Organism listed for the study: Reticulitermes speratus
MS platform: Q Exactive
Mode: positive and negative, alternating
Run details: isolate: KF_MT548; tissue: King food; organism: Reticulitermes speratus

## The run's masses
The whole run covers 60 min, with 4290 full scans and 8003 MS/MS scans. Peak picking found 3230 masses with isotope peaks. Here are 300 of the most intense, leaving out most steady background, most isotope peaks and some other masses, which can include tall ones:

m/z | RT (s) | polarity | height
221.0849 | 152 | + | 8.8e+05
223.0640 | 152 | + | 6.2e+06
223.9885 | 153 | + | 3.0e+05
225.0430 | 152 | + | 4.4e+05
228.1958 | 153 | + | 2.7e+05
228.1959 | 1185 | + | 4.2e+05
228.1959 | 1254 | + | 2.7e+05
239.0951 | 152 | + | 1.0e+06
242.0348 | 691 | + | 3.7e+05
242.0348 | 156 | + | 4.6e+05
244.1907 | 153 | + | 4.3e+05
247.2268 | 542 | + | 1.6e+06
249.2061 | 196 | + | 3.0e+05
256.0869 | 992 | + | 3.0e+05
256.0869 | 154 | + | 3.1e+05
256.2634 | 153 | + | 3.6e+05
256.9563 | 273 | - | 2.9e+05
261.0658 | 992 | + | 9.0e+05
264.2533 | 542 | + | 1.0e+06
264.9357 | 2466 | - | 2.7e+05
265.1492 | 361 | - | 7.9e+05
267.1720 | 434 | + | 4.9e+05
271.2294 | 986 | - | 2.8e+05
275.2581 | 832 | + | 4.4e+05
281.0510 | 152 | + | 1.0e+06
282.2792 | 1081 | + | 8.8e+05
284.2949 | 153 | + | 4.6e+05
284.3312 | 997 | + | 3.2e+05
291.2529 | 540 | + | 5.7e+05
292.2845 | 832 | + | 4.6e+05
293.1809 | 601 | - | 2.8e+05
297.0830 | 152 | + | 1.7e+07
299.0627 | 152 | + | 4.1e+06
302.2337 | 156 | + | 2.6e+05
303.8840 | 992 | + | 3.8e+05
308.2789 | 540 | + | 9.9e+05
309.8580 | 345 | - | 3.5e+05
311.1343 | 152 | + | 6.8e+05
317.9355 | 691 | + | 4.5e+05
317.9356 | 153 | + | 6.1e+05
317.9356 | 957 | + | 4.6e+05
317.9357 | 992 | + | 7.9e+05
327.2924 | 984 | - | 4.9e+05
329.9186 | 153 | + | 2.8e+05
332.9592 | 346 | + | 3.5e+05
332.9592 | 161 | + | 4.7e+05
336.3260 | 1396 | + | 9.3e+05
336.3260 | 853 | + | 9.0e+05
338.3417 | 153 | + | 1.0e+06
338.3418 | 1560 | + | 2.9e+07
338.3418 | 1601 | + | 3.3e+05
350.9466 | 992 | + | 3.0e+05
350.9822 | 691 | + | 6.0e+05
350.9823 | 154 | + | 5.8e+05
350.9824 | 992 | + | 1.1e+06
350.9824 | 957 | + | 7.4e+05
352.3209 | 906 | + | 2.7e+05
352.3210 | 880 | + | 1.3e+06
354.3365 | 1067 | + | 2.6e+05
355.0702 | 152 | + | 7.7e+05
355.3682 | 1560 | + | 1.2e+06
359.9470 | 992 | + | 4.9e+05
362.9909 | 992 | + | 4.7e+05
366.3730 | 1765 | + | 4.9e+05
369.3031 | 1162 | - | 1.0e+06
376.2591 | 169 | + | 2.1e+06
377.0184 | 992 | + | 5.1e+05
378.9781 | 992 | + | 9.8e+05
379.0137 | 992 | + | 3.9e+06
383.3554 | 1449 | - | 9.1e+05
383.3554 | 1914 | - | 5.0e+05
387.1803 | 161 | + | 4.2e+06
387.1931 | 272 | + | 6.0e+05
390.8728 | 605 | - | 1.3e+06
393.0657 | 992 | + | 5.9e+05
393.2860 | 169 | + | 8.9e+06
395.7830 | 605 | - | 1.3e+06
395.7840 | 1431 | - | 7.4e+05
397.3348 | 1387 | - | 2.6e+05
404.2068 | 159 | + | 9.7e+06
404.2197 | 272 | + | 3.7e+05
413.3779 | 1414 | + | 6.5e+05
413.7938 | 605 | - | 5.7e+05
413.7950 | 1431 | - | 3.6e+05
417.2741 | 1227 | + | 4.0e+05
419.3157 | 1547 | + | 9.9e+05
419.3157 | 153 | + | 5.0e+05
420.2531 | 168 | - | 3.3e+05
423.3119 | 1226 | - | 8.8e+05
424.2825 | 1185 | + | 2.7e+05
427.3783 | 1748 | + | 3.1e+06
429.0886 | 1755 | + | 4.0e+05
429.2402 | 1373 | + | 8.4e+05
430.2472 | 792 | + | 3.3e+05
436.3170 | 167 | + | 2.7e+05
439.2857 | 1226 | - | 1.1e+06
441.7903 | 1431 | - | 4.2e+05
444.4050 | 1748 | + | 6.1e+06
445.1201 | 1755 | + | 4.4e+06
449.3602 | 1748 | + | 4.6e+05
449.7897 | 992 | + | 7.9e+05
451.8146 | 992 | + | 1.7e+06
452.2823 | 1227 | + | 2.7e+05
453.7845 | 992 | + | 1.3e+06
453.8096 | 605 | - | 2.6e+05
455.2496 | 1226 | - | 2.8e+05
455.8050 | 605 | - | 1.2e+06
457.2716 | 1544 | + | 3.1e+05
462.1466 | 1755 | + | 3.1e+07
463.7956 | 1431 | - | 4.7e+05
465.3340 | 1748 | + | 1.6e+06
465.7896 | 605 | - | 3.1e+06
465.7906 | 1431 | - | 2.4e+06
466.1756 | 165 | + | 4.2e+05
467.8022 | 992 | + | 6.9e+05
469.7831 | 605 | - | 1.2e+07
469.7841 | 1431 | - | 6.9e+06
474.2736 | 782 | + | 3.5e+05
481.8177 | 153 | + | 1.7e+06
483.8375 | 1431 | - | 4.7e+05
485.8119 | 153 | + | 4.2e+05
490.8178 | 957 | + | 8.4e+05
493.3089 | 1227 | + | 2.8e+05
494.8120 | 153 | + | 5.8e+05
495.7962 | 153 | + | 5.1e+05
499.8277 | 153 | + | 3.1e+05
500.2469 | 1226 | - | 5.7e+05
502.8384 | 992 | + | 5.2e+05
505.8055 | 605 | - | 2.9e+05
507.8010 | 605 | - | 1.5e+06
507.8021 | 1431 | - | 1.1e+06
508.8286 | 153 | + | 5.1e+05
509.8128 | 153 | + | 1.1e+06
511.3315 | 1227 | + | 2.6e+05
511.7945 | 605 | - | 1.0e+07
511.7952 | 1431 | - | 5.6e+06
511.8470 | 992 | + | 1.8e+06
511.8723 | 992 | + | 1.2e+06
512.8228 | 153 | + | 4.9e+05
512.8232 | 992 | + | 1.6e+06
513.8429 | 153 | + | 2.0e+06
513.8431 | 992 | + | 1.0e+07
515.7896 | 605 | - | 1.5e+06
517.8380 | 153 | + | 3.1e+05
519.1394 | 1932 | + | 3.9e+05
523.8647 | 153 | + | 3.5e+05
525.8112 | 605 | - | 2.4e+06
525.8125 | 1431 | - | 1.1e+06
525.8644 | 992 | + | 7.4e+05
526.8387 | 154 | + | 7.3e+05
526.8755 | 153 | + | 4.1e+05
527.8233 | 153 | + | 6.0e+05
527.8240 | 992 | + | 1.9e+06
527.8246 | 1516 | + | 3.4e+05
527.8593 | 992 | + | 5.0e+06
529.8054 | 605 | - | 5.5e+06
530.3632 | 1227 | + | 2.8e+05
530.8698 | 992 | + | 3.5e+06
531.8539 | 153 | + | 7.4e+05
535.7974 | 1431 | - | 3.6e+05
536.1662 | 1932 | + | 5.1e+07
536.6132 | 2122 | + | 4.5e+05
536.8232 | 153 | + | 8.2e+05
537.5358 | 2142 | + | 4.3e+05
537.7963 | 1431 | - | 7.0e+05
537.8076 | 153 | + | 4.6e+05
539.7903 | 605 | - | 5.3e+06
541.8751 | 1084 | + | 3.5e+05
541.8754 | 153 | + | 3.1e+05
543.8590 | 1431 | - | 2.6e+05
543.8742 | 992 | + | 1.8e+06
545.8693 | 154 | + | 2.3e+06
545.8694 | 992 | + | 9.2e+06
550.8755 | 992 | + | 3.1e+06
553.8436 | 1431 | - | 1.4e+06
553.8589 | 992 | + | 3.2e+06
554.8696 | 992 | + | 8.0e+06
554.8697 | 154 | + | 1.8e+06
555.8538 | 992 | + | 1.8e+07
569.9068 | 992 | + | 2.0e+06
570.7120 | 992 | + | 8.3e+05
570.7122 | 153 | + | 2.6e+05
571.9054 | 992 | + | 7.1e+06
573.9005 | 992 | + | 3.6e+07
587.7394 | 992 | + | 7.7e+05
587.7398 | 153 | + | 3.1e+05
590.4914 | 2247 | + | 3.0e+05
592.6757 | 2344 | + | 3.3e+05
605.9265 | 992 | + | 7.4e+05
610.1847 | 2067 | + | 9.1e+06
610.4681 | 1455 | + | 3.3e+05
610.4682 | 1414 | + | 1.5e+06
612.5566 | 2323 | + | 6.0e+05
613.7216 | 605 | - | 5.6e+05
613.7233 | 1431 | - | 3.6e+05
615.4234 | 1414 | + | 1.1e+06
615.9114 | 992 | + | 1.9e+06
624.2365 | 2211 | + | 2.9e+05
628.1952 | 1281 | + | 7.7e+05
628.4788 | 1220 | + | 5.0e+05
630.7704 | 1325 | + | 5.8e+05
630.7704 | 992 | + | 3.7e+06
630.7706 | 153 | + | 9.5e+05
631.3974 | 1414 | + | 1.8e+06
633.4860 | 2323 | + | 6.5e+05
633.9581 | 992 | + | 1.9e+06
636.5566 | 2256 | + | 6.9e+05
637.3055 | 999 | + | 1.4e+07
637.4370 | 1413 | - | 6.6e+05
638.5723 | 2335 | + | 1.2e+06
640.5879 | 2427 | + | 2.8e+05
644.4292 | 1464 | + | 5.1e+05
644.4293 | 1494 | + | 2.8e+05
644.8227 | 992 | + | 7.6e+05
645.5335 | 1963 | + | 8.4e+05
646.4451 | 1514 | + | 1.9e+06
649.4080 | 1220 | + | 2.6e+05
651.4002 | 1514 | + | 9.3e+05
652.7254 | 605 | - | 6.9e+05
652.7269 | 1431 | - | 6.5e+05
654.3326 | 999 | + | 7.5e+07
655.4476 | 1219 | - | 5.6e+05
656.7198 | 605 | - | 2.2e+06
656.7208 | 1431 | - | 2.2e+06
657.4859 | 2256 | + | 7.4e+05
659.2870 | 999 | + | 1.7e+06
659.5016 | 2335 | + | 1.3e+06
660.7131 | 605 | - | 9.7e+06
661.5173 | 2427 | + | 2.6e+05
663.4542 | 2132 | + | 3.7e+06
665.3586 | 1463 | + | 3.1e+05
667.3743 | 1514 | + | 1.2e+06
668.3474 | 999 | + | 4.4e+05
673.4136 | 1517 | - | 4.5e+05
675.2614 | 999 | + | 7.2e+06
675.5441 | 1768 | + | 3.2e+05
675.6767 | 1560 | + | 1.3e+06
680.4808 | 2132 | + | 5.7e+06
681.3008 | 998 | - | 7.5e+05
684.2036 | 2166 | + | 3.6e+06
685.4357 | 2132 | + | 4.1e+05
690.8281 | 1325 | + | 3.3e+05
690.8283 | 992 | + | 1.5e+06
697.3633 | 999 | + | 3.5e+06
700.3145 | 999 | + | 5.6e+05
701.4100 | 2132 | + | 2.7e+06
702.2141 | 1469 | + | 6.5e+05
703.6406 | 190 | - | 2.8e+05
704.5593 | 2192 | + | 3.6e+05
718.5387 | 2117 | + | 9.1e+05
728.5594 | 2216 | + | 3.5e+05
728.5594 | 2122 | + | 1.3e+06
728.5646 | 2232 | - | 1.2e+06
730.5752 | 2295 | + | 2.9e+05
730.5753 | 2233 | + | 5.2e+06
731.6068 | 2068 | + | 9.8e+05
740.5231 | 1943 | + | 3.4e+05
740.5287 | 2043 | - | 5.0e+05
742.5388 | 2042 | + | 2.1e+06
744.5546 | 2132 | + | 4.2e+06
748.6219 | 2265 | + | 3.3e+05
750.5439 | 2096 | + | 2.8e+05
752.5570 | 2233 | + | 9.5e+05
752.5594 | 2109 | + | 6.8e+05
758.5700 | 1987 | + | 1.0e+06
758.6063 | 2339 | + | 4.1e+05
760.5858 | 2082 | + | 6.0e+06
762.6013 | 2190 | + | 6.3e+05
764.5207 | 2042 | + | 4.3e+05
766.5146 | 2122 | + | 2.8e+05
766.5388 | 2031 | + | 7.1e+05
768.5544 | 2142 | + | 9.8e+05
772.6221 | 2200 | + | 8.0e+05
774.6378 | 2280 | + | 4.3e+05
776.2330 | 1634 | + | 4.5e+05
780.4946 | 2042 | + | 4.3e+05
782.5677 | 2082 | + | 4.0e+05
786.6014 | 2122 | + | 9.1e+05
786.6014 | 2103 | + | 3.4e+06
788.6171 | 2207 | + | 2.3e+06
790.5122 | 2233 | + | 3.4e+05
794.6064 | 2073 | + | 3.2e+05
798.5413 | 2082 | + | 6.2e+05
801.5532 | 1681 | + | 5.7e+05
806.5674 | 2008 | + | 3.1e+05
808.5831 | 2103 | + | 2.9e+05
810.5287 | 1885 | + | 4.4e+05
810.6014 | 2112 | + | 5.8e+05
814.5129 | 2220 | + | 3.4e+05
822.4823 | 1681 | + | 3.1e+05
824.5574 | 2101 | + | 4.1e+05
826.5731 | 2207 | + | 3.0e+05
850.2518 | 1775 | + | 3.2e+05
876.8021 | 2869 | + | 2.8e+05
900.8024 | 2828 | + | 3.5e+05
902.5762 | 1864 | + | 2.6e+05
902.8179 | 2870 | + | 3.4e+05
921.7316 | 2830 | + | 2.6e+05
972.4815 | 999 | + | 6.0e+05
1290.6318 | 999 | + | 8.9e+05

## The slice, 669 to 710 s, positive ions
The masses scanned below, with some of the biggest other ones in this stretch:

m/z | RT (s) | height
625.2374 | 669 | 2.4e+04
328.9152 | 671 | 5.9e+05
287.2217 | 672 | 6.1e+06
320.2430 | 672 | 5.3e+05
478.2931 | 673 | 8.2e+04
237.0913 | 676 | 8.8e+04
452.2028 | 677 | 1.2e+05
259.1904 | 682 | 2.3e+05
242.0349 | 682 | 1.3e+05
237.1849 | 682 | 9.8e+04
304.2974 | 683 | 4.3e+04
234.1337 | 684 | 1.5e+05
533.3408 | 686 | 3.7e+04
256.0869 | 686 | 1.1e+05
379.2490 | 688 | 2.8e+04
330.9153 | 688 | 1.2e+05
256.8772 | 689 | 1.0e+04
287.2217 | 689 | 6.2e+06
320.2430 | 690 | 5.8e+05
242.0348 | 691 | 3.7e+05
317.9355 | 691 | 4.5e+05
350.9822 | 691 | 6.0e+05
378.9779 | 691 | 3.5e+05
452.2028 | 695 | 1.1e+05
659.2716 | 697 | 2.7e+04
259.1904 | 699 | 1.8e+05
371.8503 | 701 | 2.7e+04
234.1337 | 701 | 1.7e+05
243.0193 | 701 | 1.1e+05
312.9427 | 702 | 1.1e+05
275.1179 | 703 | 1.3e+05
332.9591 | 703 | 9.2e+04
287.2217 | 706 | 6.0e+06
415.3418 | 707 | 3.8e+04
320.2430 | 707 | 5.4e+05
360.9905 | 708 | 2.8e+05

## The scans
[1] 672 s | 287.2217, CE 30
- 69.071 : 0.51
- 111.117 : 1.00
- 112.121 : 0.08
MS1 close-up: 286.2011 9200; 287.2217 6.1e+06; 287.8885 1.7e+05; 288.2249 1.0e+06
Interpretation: C16H30O4, seen as [M+H]+; assigned to 2,2,4-Trimethyl-1,3-pentadienol diisobutyrate, CC(C)C(=O)OCC(C)(C)C(OC(=O)C(C)C)C(C)C. Class: Carboxylic acids and derivatives.
Possible structures for C16H30O4 [M+H]+ (probability):
- 2,2,4-Trimethyl-1,3-pentadienol diisobutyrate, CC(C)C(=O)OCC(C)(C)C(OC(=O)C(C)C)C(C)C 0.93
- something else 0.07
Peak assignments:
- 111.117: C8H15+
- 69.071: C5H9+

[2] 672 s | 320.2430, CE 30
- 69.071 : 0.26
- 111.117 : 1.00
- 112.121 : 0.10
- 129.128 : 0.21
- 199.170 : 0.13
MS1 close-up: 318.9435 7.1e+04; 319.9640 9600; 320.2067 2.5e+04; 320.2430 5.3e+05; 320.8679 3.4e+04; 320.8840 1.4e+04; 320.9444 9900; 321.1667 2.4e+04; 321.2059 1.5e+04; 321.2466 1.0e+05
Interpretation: C16H34NO5+; most likely C16H30O5 as [M+NH4]+. No structure assigned.
Peak assignments:
- 199.170: C12H23O2+
- 129.128: C8H17O+
- 111.117: C8H15+
- 69.071: C5H9+

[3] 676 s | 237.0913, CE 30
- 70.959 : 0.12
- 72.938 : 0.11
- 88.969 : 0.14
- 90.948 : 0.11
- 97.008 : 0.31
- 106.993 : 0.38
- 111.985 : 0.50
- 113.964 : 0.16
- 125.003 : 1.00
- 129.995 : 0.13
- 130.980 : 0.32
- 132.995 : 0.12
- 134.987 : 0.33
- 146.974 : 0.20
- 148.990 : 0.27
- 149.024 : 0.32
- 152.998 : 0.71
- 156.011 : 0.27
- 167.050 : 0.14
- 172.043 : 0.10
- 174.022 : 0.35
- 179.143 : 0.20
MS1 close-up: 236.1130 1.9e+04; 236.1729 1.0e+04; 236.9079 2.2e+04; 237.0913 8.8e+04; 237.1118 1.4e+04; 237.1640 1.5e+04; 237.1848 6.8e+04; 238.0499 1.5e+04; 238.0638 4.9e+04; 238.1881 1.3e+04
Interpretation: No confident formula. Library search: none. The spectrum may be mixed.

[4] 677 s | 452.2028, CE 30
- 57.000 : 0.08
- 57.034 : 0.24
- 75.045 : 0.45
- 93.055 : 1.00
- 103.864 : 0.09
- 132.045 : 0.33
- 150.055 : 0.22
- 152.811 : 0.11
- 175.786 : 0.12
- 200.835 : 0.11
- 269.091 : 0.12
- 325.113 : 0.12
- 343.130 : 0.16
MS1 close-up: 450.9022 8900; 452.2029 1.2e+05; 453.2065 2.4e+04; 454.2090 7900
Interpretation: C21H30N3O8+; most likely C21H26N2O8 as [M+NH4]+. No structure assigned. Class: Benzene and substituted derivatives.
Possible structures for C21H26N2O8 [M+NH4]+ (probability):
- O=C(Nc1ccc(Cc2ccc(NC(=O)OCC(O)CO)cc2)cc1)OCC(O)CO (in silico) 0.21
- O=C(Nc1ccc(Cc2ccc(NC(=O)OC(CO)CO)cc2)cc1)OC(CO)CO 0.06
- something else 0.73
Peak assignments:
- 343.130: C18H19N2O5+
- 269.091: C12H15NO6+•
- 150.055: C8H8NO2+
- 132.045: C8H6NO+
- 93.055: C3H9O3+
- 75.045: C3H7O2+
- 57.034: C3H5O+

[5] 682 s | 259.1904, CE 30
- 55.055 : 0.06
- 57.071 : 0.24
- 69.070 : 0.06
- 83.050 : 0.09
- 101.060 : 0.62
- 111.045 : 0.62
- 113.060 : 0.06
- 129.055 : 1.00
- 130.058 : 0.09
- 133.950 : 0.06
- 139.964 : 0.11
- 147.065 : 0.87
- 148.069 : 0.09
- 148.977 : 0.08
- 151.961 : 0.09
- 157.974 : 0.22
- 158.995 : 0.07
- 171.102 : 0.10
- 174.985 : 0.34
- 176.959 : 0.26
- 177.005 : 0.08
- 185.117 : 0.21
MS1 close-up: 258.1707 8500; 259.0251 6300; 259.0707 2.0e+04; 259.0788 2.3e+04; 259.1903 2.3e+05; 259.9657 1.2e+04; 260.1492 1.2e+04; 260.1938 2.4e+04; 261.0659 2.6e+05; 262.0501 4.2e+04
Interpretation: C14H27O4+; most likely C14H26O4 as [M+H]+. No structure assigned. Class: Fatty Acyls.
Possible structures for C14H26O4 [M+H]+ (probability):
- Diisobutyl adipate, CC(C)COC(=O)CCCCC(=O)OCC(C)C 0.49
- dibutyladipate, CCCCOC(=O)CCCCC(=O)OCCCC 0.13
- something else 0.38
Peak assignments:
- 185.117: C10H17O3+ (loss of C4H10O)
- 171.102: C9H15O3+ (loss of C5H12O)
- 147.065: C6H11O4+
- 129.055: C6H9O3+
- 113.060: C6H9O2+
- 111.045: C6H7O2+
- 101.060: C5H9O2+
- 83.050: C5H7O+
- 69.070: C5H9+
- 57.071: C4H9+
- 55.055: C4H7+

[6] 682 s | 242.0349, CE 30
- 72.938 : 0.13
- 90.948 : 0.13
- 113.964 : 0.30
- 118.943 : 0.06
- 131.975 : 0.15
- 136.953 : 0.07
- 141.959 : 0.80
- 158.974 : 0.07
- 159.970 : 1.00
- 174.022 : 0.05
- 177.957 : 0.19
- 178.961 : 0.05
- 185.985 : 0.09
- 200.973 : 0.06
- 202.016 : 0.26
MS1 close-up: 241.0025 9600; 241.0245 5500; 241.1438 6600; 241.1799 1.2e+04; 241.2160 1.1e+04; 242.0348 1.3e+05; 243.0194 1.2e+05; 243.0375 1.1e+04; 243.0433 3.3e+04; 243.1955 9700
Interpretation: Reads as inorganic or metal-containing ion.

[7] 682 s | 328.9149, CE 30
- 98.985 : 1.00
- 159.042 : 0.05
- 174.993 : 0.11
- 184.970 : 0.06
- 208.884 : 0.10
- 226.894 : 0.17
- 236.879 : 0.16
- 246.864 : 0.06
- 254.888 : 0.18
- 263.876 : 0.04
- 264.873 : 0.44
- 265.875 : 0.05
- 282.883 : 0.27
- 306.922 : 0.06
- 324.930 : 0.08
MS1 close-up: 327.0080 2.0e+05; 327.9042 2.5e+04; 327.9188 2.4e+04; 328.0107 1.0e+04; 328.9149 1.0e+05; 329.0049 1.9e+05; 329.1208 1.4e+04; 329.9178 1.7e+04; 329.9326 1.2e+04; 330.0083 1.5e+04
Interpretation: Reads as inorganic or metal-containing ion. The spectrum may be mixed.

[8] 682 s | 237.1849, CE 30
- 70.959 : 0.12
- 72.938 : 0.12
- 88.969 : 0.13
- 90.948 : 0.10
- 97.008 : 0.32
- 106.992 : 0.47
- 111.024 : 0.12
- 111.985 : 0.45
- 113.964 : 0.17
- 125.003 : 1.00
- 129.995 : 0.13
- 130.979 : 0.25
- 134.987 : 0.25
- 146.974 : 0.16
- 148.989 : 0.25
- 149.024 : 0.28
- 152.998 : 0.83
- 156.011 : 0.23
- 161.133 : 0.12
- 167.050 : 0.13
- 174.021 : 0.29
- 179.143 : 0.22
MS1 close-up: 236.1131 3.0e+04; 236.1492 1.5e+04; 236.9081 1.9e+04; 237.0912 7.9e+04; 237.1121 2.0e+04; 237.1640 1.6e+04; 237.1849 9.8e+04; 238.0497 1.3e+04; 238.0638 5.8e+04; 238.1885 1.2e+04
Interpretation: Tentative composition C15H25O2+. This spectrum alone may not be enough to confirm it. Much of the strong signal is not assigned to this ion. The spectrum may be mixed.

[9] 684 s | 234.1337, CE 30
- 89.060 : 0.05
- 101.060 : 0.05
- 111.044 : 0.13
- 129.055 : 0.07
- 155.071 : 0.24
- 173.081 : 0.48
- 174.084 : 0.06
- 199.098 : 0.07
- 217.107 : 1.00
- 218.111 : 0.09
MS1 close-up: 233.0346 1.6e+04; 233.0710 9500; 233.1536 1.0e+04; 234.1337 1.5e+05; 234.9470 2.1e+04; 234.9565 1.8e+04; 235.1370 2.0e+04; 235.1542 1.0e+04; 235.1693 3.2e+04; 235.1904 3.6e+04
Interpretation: The ion is C10H20NO5+.
Peak assignments:
- 217.107: C10H17O5+ (loss of NH3)
- 199.098: C10H15O4+ (loss of H2O + NH3)
- 173.081: C8H13O4+ (loss of C2H7NO)
- 155.071: C8H11O3+
- 129.055: C6H9O3+
- 111.044: C6H7O2+
- 101.060: C5H9O2+
- 89.060: C4H9O2+

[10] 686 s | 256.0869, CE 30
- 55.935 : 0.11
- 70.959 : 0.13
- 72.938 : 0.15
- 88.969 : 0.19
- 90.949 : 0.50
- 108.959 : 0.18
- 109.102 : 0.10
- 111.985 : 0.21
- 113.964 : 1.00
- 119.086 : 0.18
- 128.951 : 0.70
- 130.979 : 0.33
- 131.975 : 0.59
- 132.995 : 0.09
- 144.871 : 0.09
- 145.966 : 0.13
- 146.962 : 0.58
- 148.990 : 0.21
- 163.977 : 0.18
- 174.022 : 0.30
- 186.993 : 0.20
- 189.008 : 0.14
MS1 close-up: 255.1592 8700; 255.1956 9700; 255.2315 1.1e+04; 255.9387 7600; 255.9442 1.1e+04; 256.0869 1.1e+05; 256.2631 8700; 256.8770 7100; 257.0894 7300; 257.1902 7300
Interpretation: Likely iron adduct ion: FeC10H20N2O2+.

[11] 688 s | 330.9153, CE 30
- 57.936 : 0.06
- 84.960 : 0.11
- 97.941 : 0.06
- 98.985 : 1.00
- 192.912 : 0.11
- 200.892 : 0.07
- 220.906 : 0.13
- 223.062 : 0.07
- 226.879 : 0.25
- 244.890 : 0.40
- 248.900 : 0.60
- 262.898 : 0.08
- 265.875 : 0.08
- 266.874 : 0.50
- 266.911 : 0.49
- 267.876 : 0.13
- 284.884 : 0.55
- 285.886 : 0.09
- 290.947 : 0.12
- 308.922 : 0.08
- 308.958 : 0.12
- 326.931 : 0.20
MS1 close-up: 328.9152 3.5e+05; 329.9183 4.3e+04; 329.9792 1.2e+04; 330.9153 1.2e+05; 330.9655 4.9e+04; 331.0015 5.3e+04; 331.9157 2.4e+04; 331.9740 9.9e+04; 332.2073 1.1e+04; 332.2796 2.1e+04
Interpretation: Reads as inorganic or metal-containing ion.

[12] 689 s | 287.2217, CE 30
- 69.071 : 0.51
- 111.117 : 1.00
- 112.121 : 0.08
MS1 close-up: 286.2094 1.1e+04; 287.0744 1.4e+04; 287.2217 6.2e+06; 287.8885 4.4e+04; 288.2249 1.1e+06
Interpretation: C16H30O4, seen as [M+H]+; assigned to 2,2,4-Trimethyl-1,3-pentadienol diisobutyrate, CC(C)C(=O)OCC(C)(C)C(OC(=O)C(C)C)C(C)C. Class: Carboxylic acids and derivatives.
Possible structures for C16H30O4 [M+H]+ (probability):
- 2,2,4-Trimethyl-1,3-pentadienol diisobutyrate, CC(C)C(=O)OCC(C)(C)C(OC(=O)C(C)C)C(C)C 0.93
- something else 0.07
Peak assignments:
- 111.117: C8H15+
- 69.071: C5H9+

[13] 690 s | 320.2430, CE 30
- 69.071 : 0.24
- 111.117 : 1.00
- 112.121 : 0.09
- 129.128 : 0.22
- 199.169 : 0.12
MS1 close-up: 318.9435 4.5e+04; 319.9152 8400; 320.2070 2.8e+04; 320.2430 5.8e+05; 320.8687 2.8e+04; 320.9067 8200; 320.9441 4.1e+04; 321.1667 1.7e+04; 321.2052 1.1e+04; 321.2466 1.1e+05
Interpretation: C16H34NO5+; most likely C16H30O5 as [M+NH4]+. No structure assigned.
Peak assignments:
- 199.169: C12H23O2+
- 129.128: C8H17O+
- 111.117: C8H15+
- 69.071: C5H9+

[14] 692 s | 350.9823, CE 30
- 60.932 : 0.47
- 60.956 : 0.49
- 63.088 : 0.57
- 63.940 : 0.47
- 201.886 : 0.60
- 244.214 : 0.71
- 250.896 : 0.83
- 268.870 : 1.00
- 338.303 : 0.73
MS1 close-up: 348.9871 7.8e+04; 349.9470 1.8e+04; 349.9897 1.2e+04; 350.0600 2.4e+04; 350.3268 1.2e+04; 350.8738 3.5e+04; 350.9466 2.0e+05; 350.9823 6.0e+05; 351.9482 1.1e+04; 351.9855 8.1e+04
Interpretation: Reads as inorganic or metal-containing ion.

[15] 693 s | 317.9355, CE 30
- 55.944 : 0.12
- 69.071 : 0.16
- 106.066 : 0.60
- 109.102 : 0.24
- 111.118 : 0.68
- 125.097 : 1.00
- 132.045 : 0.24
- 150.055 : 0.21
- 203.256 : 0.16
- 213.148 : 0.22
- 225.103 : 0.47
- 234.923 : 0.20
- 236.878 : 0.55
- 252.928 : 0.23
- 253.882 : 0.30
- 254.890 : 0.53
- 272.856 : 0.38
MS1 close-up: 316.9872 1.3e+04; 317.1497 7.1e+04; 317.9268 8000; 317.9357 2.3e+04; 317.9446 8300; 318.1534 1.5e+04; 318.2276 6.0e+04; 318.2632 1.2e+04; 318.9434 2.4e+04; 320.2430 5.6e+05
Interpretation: No confident formula. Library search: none. The spectrum may be mixed.

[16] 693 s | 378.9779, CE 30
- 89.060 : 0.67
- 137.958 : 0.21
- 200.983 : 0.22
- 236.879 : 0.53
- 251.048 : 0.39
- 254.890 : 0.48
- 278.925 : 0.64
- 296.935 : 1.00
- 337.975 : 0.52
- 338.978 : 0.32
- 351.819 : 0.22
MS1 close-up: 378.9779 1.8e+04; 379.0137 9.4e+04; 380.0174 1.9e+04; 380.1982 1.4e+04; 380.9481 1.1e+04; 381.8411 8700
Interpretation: Reads as inorganic or metal-containing ion. The spectrum may be mixed.

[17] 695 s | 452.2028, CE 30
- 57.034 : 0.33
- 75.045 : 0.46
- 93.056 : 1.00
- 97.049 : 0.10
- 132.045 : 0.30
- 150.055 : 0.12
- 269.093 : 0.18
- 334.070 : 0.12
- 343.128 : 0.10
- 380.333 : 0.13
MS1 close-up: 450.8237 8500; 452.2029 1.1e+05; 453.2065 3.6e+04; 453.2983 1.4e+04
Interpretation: C21H30N3O8+; most likely C21H26N2O8 as [M+NH4]+. No structure assigned. Class: Benzene and substituted derivatives.
Possible structures for C21H26N2O8 [M+NH4]+ (probability):
- O=C(Nc1ccc(Cc2ccc(NC(=O)OCC(O)CO)cc2)cc1)OCC(O)CO (in silico) 0.21
- O=C(Nc1ccc(Cc2ccc(NC(=O)OC(CO)CO)cc2)cc1)OC(CO)CO 0.06
- something else 0.73
Peak assignments:
- 343.128: C15H21NO8+•
- 334.070: C16H14O8+•
- 150.055: C8H8NO2+
- 132.045: C8H6NO+
- 93.056: C3H9O3+
- 75.045: C3H7O2+
- 57.034: C3H5O+

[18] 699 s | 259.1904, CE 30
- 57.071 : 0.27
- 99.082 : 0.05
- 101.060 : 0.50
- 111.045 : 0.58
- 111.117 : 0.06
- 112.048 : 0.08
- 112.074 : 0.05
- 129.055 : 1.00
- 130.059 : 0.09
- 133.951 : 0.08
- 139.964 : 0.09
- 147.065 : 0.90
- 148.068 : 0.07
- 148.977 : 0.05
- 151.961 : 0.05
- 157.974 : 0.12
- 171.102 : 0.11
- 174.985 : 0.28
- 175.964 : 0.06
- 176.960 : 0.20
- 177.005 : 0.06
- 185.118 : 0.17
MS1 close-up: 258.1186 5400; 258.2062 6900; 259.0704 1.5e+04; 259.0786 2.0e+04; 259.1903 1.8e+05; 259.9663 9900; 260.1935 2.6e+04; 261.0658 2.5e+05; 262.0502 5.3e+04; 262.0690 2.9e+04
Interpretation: C14H27O4+; most likely C14H26O4 as [M+H]+. No structure assigned. Class: Fatty Acyls.
Possible structures for C14H26O4 [M+H]+ (probability):
- Diisobutyl adipate, CC(C)COC(=O)CCCCC(=O)OCC(C)C 0.49
- dibutyladipate, CCCCOC(=O)CCCCC(=O)OCCCC 0.13
- something else 0.38
Peak assignments:
- 185.118: C10H17O3+ (loss of C4H10O)
- 171.102: C9H15O3+ (loss of C5H12O)
- 147.065: C6H11O4+
- 129.055: C6H9O3+
- 111.117: C8H15+
- 111.045: C6H7O2+
- 101.060: C5H9O2+
- 99.082: C6H11O+
- 57.071: C4H9+

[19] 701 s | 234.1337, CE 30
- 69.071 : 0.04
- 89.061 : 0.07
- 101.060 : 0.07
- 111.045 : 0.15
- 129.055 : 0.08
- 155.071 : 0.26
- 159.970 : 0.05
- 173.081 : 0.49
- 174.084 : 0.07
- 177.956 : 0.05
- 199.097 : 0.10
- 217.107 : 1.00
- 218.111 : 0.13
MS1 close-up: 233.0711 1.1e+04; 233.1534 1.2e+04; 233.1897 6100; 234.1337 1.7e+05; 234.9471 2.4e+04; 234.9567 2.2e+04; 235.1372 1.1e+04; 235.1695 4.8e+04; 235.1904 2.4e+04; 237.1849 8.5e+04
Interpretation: The ion is C10H20NO5+.
Peak assignments:
- 217.107: C10H17O5+ (loss of NH3)
- 199.097: C10H15O4+ (loss of H2O + NH3)
- 173.081: C8H13O4+ (loss of C2H7NO)
- 155.071: C8H11O3+
- 129.055: C6H9O3+
- 111.045: C6H7O2+
- 101.060: C5H9O2+
- 89.061: C4H9O2+
- 69.071: C5H9+

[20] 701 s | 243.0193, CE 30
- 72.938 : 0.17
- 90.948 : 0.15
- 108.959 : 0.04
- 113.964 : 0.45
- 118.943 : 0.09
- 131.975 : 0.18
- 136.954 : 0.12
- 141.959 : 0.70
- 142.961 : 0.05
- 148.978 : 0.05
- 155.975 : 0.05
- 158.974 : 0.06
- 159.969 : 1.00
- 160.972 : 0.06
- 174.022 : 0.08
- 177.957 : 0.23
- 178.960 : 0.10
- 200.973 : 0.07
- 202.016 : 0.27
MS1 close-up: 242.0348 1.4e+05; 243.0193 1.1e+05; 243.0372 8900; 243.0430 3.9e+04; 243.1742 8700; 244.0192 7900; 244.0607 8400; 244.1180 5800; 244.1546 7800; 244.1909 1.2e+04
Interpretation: Reads as inorganic or metal-containing ion.

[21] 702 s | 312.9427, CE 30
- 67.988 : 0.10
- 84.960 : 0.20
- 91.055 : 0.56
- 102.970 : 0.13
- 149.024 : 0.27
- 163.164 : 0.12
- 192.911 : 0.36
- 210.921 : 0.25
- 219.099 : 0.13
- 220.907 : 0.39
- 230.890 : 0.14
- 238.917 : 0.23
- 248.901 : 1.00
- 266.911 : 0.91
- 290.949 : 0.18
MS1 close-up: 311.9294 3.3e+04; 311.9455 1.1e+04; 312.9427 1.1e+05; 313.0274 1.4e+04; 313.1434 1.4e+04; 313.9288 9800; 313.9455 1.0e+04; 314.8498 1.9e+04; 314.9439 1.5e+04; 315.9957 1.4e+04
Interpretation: Reads as inorganic or metal-containing ion.

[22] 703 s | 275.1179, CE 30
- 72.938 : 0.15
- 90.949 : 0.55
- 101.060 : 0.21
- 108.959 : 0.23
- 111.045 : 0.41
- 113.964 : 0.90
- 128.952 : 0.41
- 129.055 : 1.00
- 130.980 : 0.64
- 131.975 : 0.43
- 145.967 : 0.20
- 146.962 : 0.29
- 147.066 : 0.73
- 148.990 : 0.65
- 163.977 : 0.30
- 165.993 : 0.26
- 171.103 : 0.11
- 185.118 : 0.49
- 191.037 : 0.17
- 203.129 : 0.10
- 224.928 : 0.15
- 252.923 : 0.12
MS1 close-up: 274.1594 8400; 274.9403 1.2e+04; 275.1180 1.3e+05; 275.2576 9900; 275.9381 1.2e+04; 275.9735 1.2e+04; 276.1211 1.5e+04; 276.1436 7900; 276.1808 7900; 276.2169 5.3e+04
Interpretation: Likely iron adduct ion: FeC11H25NO3+.

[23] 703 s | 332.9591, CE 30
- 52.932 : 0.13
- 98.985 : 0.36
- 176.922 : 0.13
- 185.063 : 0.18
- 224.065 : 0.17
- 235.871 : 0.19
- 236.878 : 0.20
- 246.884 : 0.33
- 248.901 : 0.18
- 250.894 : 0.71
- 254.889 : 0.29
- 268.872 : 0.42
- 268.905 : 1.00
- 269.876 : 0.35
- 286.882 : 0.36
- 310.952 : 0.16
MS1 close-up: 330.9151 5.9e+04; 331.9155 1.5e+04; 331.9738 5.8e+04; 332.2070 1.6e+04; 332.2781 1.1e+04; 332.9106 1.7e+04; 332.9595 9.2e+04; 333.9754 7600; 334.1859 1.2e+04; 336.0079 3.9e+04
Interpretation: Reads as inorganic or metal-containing ion.

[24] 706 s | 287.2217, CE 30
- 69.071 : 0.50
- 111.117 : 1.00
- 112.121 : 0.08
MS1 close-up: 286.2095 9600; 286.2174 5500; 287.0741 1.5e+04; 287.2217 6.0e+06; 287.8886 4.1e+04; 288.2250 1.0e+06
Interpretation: C16H30O4, seen as [M+H]+; assigned to 2,2,4-Trimethyl-1,3-pentadienol diisobutyrate, CC(C)C(=O)OCC(C)(C)C(OC(=O)C(C)C)C(C)C.
Possible structures for C16H30O4 [M+H]+ (probability):
- 2,2,4-Trimethyl-1,3-pentadienol diisobutyrate, CC(C)C(=O)OCC(C)(C)C(OC(=O)C(C)C)C(C)C 0.93
- something else 0.07
Peak assignments:
- 111.117: C8H15+
- 69.071: C5H9+

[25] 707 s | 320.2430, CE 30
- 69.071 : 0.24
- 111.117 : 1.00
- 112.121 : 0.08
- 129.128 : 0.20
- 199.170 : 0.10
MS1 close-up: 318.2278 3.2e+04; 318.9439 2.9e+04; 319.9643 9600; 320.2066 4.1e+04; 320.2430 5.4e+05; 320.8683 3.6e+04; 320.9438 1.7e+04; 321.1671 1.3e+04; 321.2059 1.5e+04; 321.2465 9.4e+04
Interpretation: C16H34NO5+; most likely C16H30O5 as [M+NH4]+. No structure assigned.
Peak assignments:
- 199.170: C12H23O2+
- 129.128: C8H17O+
- 111.117: C8H15+
- 69.071: C5H9+

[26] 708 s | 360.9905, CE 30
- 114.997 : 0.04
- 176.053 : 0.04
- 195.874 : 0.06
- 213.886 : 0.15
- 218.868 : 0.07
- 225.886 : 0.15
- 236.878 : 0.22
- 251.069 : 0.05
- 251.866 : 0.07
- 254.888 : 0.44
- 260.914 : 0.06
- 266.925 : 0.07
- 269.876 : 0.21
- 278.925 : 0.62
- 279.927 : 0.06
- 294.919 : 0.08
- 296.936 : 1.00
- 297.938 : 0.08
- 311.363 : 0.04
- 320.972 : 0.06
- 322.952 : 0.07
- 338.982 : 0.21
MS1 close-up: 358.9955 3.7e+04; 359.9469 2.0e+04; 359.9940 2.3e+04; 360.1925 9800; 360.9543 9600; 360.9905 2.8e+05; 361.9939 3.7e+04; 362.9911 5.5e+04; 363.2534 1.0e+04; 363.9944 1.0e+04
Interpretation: Reads as inorganic or metal-containing ion.

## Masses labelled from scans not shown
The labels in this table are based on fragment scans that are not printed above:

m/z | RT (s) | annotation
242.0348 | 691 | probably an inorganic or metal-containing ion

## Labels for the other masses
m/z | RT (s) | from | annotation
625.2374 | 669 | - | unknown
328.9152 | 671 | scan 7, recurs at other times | probably an inorganic or metal-containing ion (perhaps background, or a peak's tail)
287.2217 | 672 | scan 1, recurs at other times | 2,2,4-Trimethyl-1,3-pentadienol diisobutyrate, C16H30O4 [M+H]+, usually a lab contaminant (perhaps background, or a peak's tail)
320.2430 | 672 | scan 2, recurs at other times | probably C16H30O5 [M+NH4]+ (perhaps background, or a peak's tail)
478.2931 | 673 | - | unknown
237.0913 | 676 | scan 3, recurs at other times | unknown (perhaps background, or a peak's tail)
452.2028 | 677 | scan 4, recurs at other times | probably C21H26N2O8 [M+NH4]+ (perhaps background, or a peak's tail)
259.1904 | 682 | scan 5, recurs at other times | probably C14H26O4 [M+H]+ (perhaps background, or a peak's tail)
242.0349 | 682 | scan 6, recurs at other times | probably an inorganic or metal-containing ion (perhaps background, or a peak's tail)
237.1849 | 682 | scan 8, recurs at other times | tentatively C15H25O2+ (the spectrum may be mixed) (perhaps background, or a peak's tail)
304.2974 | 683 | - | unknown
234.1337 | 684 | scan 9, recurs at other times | C10H20NO5+ (perhaps background, or a peak's tail)
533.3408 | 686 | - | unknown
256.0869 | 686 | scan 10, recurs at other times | probably an iron adduct ion (perhaps background, or a peak's tail)
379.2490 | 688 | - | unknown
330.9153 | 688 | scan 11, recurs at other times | probably an inorganic or metal-containing ion (perhaps background, or a peak's tail)
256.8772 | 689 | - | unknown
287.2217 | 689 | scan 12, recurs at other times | 2,2,4-Trimethyl-1,3-pentadienol diisobutyrate, C16H30O4 [M+H]+, usually a lab contaminant (perhaps background, or a peak's tail)
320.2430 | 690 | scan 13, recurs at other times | probably C16H30O5 [M+NH4]+ (perhaps background, or a peak's tail)
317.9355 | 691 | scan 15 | unknown
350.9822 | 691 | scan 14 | probably an inorganic or metal-containing ion
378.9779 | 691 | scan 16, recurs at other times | probably an inorganic or metal-containing ion (perhaps background, or a peak's tail)
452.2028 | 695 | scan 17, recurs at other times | probably C21H26N2O8 [M+NH4]+ (perhaps background, or a peak's tail)
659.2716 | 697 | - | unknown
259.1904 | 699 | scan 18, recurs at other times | probably C14H26O4 [M+H]+ (perhaps background, or a peak's tail)
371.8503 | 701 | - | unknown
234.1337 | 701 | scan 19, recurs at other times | C10H20NO5+ (perhaps background, or a peak's tail)
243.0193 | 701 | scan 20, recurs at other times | probably an inorganic or metal-containing ion (perhaps background, or a peak's tail)
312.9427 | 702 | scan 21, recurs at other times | probably an inorganic or metal-containing ion (perhaps background, or a peak's tail)
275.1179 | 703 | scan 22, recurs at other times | probably an iron adduct ion (perhaps background, or a peak's tail)
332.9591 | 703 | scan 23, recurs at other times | probably an inorganic or metal-containing ion (perhaps background, or a peak's tail)
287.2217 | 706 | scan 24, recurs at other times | 2,2,4-Trimethyl-1,3-pentadienol diisobutyrate, C16H30O4 [M+H]+, usually a lab contaminant (perhaps background, or a peak's tail)
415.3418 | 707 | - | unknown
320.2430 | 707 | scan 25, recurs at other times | probably C16H30O5 [M+NH4]+ (perhaps background, or a peak's tail)
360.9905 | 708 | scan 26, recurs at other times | probably an inorganic or metal-containing ion (perhaps background, or a peak's tail)